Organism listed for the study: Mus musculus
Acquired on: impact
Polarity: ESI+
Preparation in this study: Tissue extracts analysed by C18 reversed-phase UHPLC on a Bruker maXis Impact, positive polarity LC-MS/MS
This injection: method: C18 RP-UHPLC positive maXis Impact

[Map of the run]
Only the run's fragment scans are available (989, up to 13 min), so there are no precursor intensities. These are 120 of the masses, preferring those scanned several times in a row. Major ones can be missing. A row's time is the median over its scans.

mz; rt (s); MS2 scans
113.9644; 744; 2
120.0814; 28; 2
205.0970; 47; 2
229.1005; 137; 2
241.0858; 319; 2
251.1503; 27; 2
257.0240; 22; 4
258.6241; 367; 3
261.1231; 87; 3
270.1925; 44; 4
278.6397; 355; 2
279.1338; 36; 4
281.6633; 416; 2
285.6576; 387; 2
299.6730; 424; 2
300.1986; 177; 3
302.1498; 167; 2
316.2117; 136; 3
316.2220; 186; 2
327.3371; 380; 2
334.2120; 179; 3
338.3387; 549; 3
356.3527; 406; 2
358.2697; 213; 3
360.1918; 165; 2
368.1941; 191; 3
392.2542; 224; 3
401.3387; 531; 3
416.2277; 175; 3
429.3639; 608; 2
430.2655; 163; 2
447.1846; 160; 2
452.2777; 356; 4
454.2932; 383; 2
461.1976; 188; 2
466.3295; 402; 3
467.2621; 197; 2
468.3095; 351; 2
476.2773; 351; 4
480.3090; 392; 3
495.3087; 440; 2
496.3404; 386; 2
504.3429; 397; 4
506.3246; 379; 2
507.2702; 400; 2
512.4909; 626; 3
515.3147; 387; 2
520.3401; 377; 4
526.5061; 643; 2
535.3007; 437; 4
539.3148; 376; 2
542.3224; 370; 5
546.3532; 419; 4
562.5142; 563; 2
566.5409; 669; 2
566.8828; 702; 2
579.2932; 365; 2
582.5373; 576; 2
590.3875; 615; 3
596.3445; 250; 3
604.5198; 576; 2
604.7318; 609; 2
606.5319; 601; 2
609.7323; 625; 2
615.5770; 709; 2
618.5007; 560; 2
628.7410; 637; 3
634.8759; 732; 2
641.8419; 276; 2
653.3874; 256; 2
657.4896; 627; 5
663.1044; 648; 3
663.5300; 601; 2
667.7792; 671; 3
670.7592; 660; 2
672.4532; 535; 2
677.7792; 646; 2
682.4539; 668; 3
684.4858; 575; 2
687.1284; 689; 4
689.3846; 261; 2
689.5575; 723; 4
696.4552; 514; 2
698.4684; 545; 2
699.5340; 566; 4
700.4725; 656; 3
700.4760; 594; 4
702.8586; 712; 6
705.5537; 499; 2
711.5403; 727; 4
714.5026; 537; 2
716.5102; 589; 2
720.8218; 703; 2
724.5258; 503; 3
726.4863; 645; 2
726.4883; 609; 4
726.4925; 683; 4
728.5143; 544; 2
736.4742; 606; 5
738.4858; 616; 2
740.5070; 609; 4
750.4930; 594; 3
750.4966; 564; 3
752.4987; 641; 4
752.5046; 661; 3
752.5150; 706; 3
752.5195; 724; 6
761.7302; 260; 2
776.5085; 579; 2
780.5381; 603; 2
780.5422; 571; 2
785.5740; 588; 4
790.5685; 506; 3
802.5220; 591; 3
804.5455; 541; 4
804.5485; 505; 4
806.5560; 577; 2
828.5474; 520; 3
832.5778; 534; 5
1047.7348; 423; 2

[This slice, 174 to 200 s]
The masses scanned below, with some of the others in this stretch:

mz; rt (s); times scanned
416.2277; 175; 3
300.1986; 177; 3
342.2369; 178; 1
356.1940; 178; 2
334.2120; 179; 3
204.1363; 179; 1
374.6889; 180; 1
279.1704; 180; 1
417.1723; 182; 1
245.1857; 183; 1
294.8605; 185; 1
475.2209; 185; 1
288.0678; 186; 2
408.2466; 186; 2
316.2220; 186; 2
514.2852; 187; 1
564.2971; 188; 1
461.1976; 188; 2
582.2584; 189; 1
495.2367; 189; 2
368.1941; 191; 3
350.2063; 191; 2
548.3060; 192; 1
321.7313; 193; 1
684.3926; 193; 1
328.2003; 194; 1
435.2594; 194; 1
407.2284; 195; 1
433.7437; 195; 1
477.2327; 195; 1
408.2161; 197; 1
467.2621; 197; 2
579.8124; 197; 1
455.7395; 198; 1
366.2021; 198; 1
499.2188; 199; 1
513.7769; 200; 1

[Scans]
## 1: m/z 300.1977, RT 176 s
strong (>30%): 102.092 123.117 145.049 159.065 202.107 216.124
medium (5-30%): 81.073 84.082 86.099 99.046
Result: Probably not a sample metabolite as such: magnesium adduct ion, MgC12H31NO4Na+.

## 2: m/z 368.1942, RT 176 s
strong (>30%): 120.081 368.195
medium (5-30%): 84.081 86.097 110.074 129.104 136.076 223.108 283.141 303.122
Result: Small ions: 136.076 C8H10NO+, 120.081 C8H10N+, 86.097 C5H12N+, 84.081 C5H10N+. Commonly read as 120.081 (phenylalanine immonium), though other structures fit.

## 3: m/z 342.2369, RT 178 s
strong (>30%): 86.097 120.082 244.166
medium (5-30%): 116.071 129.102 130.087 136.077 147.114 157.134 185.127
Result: Small ions: 136.077 C8H10NO+, 130.087 C6H12NO2+, 120.082 C8H10N+, 116.071 C5H10NO2+, 86.097 C5H12N+. Commonly read as 136.077 (tyrosine immonium), 120.082 (phenylalanine immonium), 86.097 (leucine or isoleucine immonium), though other structures fit.

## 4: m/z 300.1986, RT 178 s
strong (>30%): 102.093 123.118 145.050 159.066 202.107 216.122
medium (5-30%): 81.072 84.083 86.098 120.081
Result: Probably not a sample metabolite as such: magnesium adduct ion, MgC12H31NO4Na+.

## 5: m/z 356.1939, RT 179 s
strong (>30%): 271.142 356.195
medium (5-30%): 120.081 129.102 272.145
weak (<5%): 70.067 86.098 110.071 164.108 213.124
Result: C18H27N3NaO3+; most likely C18H27N3O3 as [M+Na]+. No structure assigned. This ion alone may not settle the call.
Peak assignments: 120.081 = C8H10N+ | 129.102 = C6H13N2O+ | 164.108 = C10H14NO+ (C8H13N2NaO2 lost) | 213.124 = C10H17N2O3+ (C8H10NNa lost) | 271.142 = C14H20N2NaO2+ (C4H7NO lost) | 356.195 = precursor

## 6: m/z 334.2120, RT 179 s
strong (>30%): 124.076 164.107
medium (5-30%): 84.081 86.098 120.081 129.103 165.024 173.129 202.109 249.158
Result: Comes out with scan 5, and together they fit one molecule, C18H27N3O3, as [M+Na]+ there and [M+H]+ here. So this ion is probably C18H28N3O3+.
Peak assignments: 84.081 = C5H10N+ | 120.081 = C8H10N+ | 124.076 = C7H10NO+ | 129.103 = C6H13N2O+ | 164.107 = C10H14NO+ (C8H14N2O2 lost) | 173.129 = C8H17N2O2+ (C10H11NO lost)

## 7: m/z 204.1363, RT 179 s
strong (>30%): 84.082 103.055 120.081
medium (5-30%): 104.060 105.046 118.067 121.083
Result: No annotation.

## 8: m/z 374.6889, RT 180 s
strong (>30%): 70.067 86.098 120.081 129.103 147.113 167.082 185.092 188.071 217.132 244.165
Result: Small ions: 147.113 C6H15N2O2+, 129.103 C6H13N2O+, 120.081 C8H10N+. Commonly read as 120.081 (phenylalanine immonium), though other structures fit.

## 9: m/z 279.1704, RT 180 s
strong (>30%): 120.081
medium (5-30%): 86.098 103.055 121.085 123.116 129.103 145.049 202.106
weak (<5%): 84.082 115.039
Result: Ion formula probably C15H23N2O3+. This spectrum alone may not be enough to confirm it.
Possible structures for C15H22N2O3 [M+H]+ (probability): H-Ile-Phe, CCC(C)C(N)C(=O)NC(Cc1ccccc1)C(=O)O 22% | H-Leu-Phe-OH, CC(C)CC(N)C(=O)NC(Cc1ccccc1)C(=O)O 14% | not listed 64%
Peak assignments: 86.098 = C5H12N+ (C10H11NO3 lost) | 103.055 = C8H7+ (C7H16N2O3 lost) | 120.081 = C8H10N+ (C7H13NO3 lost) | 129.103 = C6H13N2O+ (C9H10O2 lost)

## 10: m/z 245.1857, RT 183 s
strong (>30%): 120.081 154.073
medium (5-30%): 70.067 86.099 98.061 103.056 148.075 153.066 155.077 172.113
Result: Ion formula probably C12H25N2O3+. This spectrum alone may not be enough to confirm it. Much of the strong signal is not assigned to this ion.

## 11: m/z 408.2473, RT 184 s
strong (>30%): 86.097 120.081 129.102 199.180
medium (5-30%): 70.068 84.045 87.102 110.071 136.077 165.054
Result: [M+H]+ of C21H33N3O5; a weak lead is Leu-Ile-Tyr, CCC(C)C(NC(=O)C(N)CC(C)C)C(=O)NC(Cc1ccc(O)cc1)C(=O)O or something close to it.
Possible structures for C21H33N3O5 [M+H]+ (probability): Leu-Ile-Tyr, CCC(C)C(NC(=O)C(N)CC(C)C)C(=O)NC(Cc1ccc(O)cc1)C(=O)O 5% | Leu-Leu-Tyr, CC(C)CC(N)C(=O)NC(CC(C)C)C(=O)NC(Cc1ccc(O)cc1)C(=O)O 5% | Ile-Ile-Tyr, CCC(C)C(N)C(=O)NC(C(=O)NC(Cc1ccc(O)cc1)C(=O)O)C(C)CC 3% | Ile-Leu-Tyr, CCC(C)C(N)C(=O)NC(CC(C)C)C(=O)NC(Cc1ccc(O)cc1)C(=O)O 3% | not listed 84%
Peak assignments: 84.045 = C4H6NO+ | 86.097 = C5H12N+ | 110.071 = C5H8N3+ | 120.081 = C8H10N+ | 129.102 = C6H13N2O+ | 136.077 = C8H10NO+ | 165.054 = C9H9O3+

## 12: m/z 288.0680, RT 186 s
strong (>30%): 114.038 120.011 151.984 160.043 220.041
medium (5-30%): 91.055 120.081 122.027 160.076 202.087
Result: Tentative formulas, best first: C15H14NO3S+, score 0.27. Small ions: 120.081 C8H10N+, 91.055 C7H7+. Commonly read as 120.081 (phenylalanine immonium), 91.055 (benzyl or tropylium), though other structures fit.

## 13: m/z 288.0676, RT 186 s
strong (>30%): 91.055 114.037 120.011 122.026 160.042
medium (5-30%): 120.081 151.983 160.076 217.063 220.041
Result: Small ions: 120.081 C8H10N+, 91.055 C7H7+. Commonly read as 120.081 (phenylalanine immonium), 91.055 (benzyl or tropylium), though other structures fit.

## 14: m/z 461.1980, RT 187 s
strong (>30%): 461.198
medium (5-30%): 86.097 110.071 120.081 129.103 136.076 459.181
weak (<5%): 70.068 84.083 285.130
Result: Small ions: 129.103 C6H13N2O+, 120.081 C8H10N+, 110.071 C5H8N3+, 86.097 C5H12N+. Commonly read as 120.081 (phenylalanine immonium), 110.071 (histidine immonium), 86.097 (leucine or isoleucine immonium), though other structures fit.

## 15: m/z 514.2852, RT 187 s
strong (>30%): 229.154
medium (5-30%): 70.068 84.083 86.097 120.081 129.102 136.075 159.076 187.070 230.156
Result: Small ions: 120.081 C8H10N+, 86.097 C5H12N+.

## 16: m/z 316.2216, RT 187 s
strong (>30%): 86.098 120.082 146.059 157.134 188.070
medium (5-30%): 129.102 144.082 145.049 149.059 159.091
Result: Small ions: 157.134 C8H17N2O+.

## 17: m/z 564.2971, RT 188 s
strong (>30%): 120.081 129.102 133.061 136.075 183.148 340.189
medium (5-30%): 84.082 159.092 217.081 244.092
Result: Small ions: 159.092 C10H11N2+, 120.081 C8H10N+, 84.082 C5H10N+. Commonly read as 159.092 (tryptophan immonium), 120.081 (phenylalanine immonium), 84.082 (lysine or pipecolate immonium), though other structures fit.

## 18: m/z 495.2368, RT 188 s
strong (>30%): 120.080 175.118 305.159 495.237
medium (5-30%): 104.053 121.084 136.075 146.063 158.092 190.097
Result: C22H35N6O5S+; most likely C22H34N6O5S as [M+H]+. No structure assigned.
Possible structures for C22H34N6O5S [M+H]+ (probability): CSCCC(NC(C)=O)C(=O)NC(Cc1ccccc1)C(=O)NC(CCCNC(=N)N)C(=O)O (in silico) 12% | not listed 88%
Peak assignments: 104.053 = C4H10NS+ | 120.080 = C8H10N+ | 136.075 = C8H10NO+ | 146.063 = C6H12NOS+ | 190.097 = C8H10N6+• | 495.237 = precursor

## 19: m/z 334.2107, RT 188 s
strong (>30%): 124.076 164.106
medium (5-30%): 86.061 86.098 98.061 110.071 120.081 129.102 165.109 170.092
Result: Appears at about the same time as scan 5, and the two masses fit one molecule, C18H27N3O3, as [M+Na]+ there and [M+H]+ here. So this ion is probably C18H28N3O3+.
Peak assignments: 86.061 = C4H8NO+ | 98.061 = C5H8NO+ | 110.071 = C5H8N3+ | 120.081 = C8H10N+ | 124.076 = C7H10NO+ | 129.102 = C6H13N2O+

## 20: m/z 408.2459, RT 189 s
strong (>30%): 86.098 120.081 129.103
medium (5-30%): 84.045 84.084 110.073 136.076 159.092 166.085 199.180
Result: Small ions: 159.092 C10H11N2+, 136.076 C8H10NO+, 120.081 C8H10N+, 84.045 C4H6NO+. Commonly read as 159.092 (tryptophan immonium), 136.076 (tyrosine immonium), 120.081 (phenylalanine immonium), though other structures fit.

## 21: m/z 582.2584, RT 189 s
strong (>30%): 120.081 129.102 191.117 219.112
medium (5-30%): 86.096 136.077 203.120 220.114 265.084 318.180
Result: Small ions: 136.077 C8H10NO+, 120.081 C8H10N+, 86.096 C5H12N+. Commonly read as 136.077 (tyrosine immonium), 120.081 (phenylalanine immonium), 86.096 (leucine or isoleucine immonium), though other structures fit.

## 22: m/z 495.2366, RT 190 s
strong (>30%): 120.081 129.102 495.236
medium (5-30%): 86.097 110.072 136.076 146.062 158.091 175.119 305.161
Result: Small ions: 120.081 C8H10N+, 86.097 C5H12N+. Commonly read as 120.081 (phenylalanine immonium), 86.097 (leucine or isoleucine immonium), though other structures fit.

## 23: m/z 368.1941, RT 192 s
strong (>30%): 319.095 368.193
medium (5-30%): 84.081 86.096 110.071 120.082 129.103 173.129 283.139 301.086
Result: Small ions: 129.103 C6H13N2O+, 120.082 C8H10N+, 86.096 C5H12N+, 84.081 C5H10N+. Commonly read as 120.082 (phenylalanine immonium), 86.096 (leucine or isoleucine immonium), though other structures fit.

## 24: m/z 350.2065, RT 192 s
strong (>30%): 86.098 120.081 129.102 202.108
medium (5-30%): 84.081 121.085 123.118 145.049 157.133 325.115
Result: C18H28N3O4+; most likely C18H27N3O4 as [M+H]+. No structure assigned.
Possible structures for C18H27N3O4 [M+H]+ (probability): Leu-Ala-Phe, CC(C)CC(N)C(=O)NC(C)C(=O)NC(Cc1ccccc1)C(=O)O 9% | Phe-Ala-Ile, CCC(C)C(NC(=O)C(C)NC(=O)C(N)Cc1ccccc1)C(=O)O 8% | Phe-Ile-Ala, CCC(C)C(NC(=O)C(N)Cc1ccccc1)C(=O)NC(C)C(=O)O 6% | Ala-Phe-Leu, CC(C)CC(NC(=O)C(Cc1ccccc1)NC(=O)C(C)N)C(=O)O 5% | Phe-Leu-Ala, CC(C)CC(NC(=O)C(N)Cc1ccccc1)C(=O)NC(C)C(=O)O 5% | not listed 67%
Peak assignments: 84.081 = C5H10N+ | 86.098 = C5H12N+ | 120.081 = C8H10N+ | 123.118 = C9H15+ | 129.102 = C6H13N2O+ | 202.108 = C9H16NO4+ (C9H12N2 lost)

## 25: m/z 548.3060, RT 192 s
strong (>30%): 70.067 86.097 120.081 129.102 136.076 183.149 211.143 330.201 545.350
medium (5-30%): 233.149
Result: Small ions: 120.081 C8H10N+, 86.097 C5H12N+. Commonly read as 120.081 (phenylalanine immonium), 86.097 (leucine or isoleucine immonium), though other structures fit.

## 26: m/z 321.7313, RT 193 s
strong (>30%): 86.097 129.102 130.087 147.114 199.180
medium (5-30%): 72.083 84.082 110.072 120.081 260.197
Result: Small ions: 120.081 C8H10N+, 110.072 C5H8N3+, 86.097 C5H12N+. Commonly read as 86.097 (leucine or isoleucine immonium), though other structures fit.

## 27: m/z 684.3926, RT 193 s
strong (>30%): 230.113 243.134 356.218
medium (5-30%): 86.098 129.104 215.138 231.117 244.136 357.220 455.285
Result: C31H54N7O10+; most likely C31H53N7O10 as [M+H]+. No structure assigned.
Peak assignments: 86.098 = C5H12N+ | 243.134 = C11H19N2O4+

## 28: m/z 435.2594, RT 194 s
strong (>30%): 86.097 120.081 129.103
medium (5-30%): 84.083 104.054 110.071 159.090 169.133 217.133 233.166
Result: Small ions: 129.103 C6H13N2O+, 120.081 C8H10N+, 110.071 C5H8N3+, 86.097 C5H12N+. Commonly read as 120.081 (phenylalanine immonium), 110.071 (histidine immonium), 86.097 (leucine or isoleucine immonium), though other structures fit.

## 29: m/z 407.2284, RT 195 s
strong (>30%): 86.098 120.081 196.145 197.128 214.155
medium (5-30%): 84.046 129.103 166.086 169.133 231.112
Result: [M+H]+ of C20H30N4O5; a weak lead is Gln-Leu-Phe, CC(C)CC(NC(=O)C(N)CCC(N)=O)C(=O)NC(Cc1ccccc1)C(=O)O or something close to it.
Peak assignments: 120.081 = C8H10N+ | 129.103 = C6H13N2O+ | 166.086 = C9H12NO2+ | 169.133 = C9H17N2O+ | 196.145 = C10H18N3O+ | 197.128 = C10H17N2O2+ | 214.155 = C10H20N3O2+ (C10H11NO3 lost)

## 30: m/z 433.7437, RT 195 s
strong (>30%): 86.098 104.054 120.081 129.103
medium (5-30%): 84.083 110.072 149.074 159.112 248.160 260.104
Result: Small ions: 129.103 C6H13N2O+, 120.081 C8H10N+, 110.072 C5H8N3+. Commonly read as 120.081 (phenylalanine immonium), 110.072 (histidine immonium), though other structures fit.

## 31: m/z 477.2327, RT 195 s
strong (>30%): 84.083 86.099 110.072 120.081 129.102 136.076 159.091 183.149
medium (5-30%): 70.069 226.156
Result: Small ions: 120.081 C8H10N+. Commonly read as 120.081 (phenylalanine immonium), though other structures fit.

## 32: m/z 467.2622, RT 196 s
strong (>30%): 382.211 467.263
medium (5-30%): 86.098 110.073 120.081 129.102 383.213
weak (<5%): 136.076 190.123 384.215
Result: C24H36N4NaO4+; most likely C24H36N4O4 as [M+Na]+. No structure assigned. This scan alone may not settle the call.
Possible structures for C24H36N4O4 [M+Na]+ (probability): CC(C)NC(=O)N1CCC(CC(=O)O)C(CCN2CC3CC(C2)c2cccc(=O)n2C3)C1 9% | CCCNC(=O)N(C)CC1Oc2ncc(C3=CCCC3)cc2C(=O)N(C(C)CO)CC1C 4% | not listed 87%
Peak assignments: 120.081 = C8H10N+ | 129.102 = C6H13N2O+ | 136.076 = C8H10NO+ | 190.123 = C12H16NO+ | 382.211 = C20H29N3NaO3+ (C4H7NO lost) | 467.263 = precursor

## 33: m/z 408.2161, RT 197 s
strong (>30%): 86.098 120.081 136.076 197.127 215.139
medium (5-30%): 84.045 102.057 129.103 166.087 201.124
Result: Small ions: 129.103 C6H13N2O+, 120.081 C8H10N+, 84.045 C4H6NO+. Commonly read as 120.081 (phenylalanine immonium), 84.045 (glutamate or glutamine fragment), though other structures fit.

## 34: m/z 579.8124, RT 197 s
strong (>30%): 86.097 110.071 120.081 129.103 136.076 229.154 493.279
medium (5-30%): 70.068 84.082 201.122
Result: Small ions: 129.103 C6H13N2O+, 120.081 C8H10N+, 110.071 C5H8N3+, 86.097 C5H12N+, 84.082 C5H10N+. Commonly read as 120.081 (phenylalanine immonium), 110.071 (histidine immonium), 86.097 (leucine or isoleucine immonium), though other structures fit.

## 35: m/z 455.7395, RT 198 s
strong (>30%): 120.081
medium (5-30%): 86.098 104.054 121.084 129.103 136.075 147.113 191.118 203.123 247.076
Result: Small ions: 147.113 C6H15N2O2+, 129.103 C6H13N2O+, 120.081 C8H10N+. Commonly read as 120.081 (phenylalanine immonium), though other structures fit.

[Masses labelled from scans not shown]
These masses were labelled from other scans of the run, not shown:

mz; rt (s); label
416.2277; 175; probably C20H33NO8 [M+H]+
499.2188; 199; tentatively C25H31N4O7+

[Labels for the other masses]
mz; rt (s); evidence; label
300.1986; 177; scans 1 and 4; probably a magnesium adduct ion
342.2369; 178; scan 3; unknown
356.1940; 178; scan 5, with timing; probably [M+Na]+ of the molecule that gives 334.2120 (C18H27N3O3)
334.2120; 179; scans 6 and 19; probably C18H27N3O3 [M+H]+
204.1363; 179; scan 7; unknown
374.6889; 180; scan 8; unknown
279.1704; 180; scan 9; tentatively C15H23N2O3+
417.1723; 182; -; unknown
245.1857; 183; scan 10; tentatively C12H25N2O3+ (the spectrum may be mixed)
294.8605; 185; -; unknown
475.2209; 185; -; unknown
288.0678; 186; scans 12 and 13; unknown
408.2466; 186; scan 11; tentatively Leu-Ile-Tyr or an isomer, C21H33N3O5 [M+H]+
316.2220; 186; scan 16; unknown
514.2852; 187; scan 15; unknown
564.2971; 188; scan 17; unknown
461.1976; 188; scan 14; unknown
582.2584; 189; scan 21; unknown
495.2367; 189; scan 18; probably C22H34N6O5S [M+H]+
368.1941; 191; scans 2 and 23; unknown
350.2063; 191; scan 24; probably C18H27N3O4 [M+H]+
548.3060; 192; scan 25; unknown
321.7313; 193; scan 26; unknown
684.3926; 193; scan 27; probably C31H53N7O10 [M+H]+
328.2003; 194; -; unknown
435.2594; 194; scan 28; unknown
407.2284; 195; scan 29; tentatively Gln-Leu-Phe or an isomer, C20H30N4O5 [M+H]+
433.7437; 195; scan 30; unknown
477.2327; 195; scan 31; unknown
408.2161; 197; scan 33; unknown
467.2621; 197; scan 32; probably C24H36N4O4 [M+Na]+
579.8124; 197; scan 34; unknown
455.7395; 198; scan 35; unknown
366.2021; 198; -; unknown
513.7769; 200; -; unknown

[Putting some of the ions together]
- At 179 s, 2 masses probably come from one molecule, C18H27N3O3: 334.2120 [M+H]+ and 356.1940 [M+Na]+.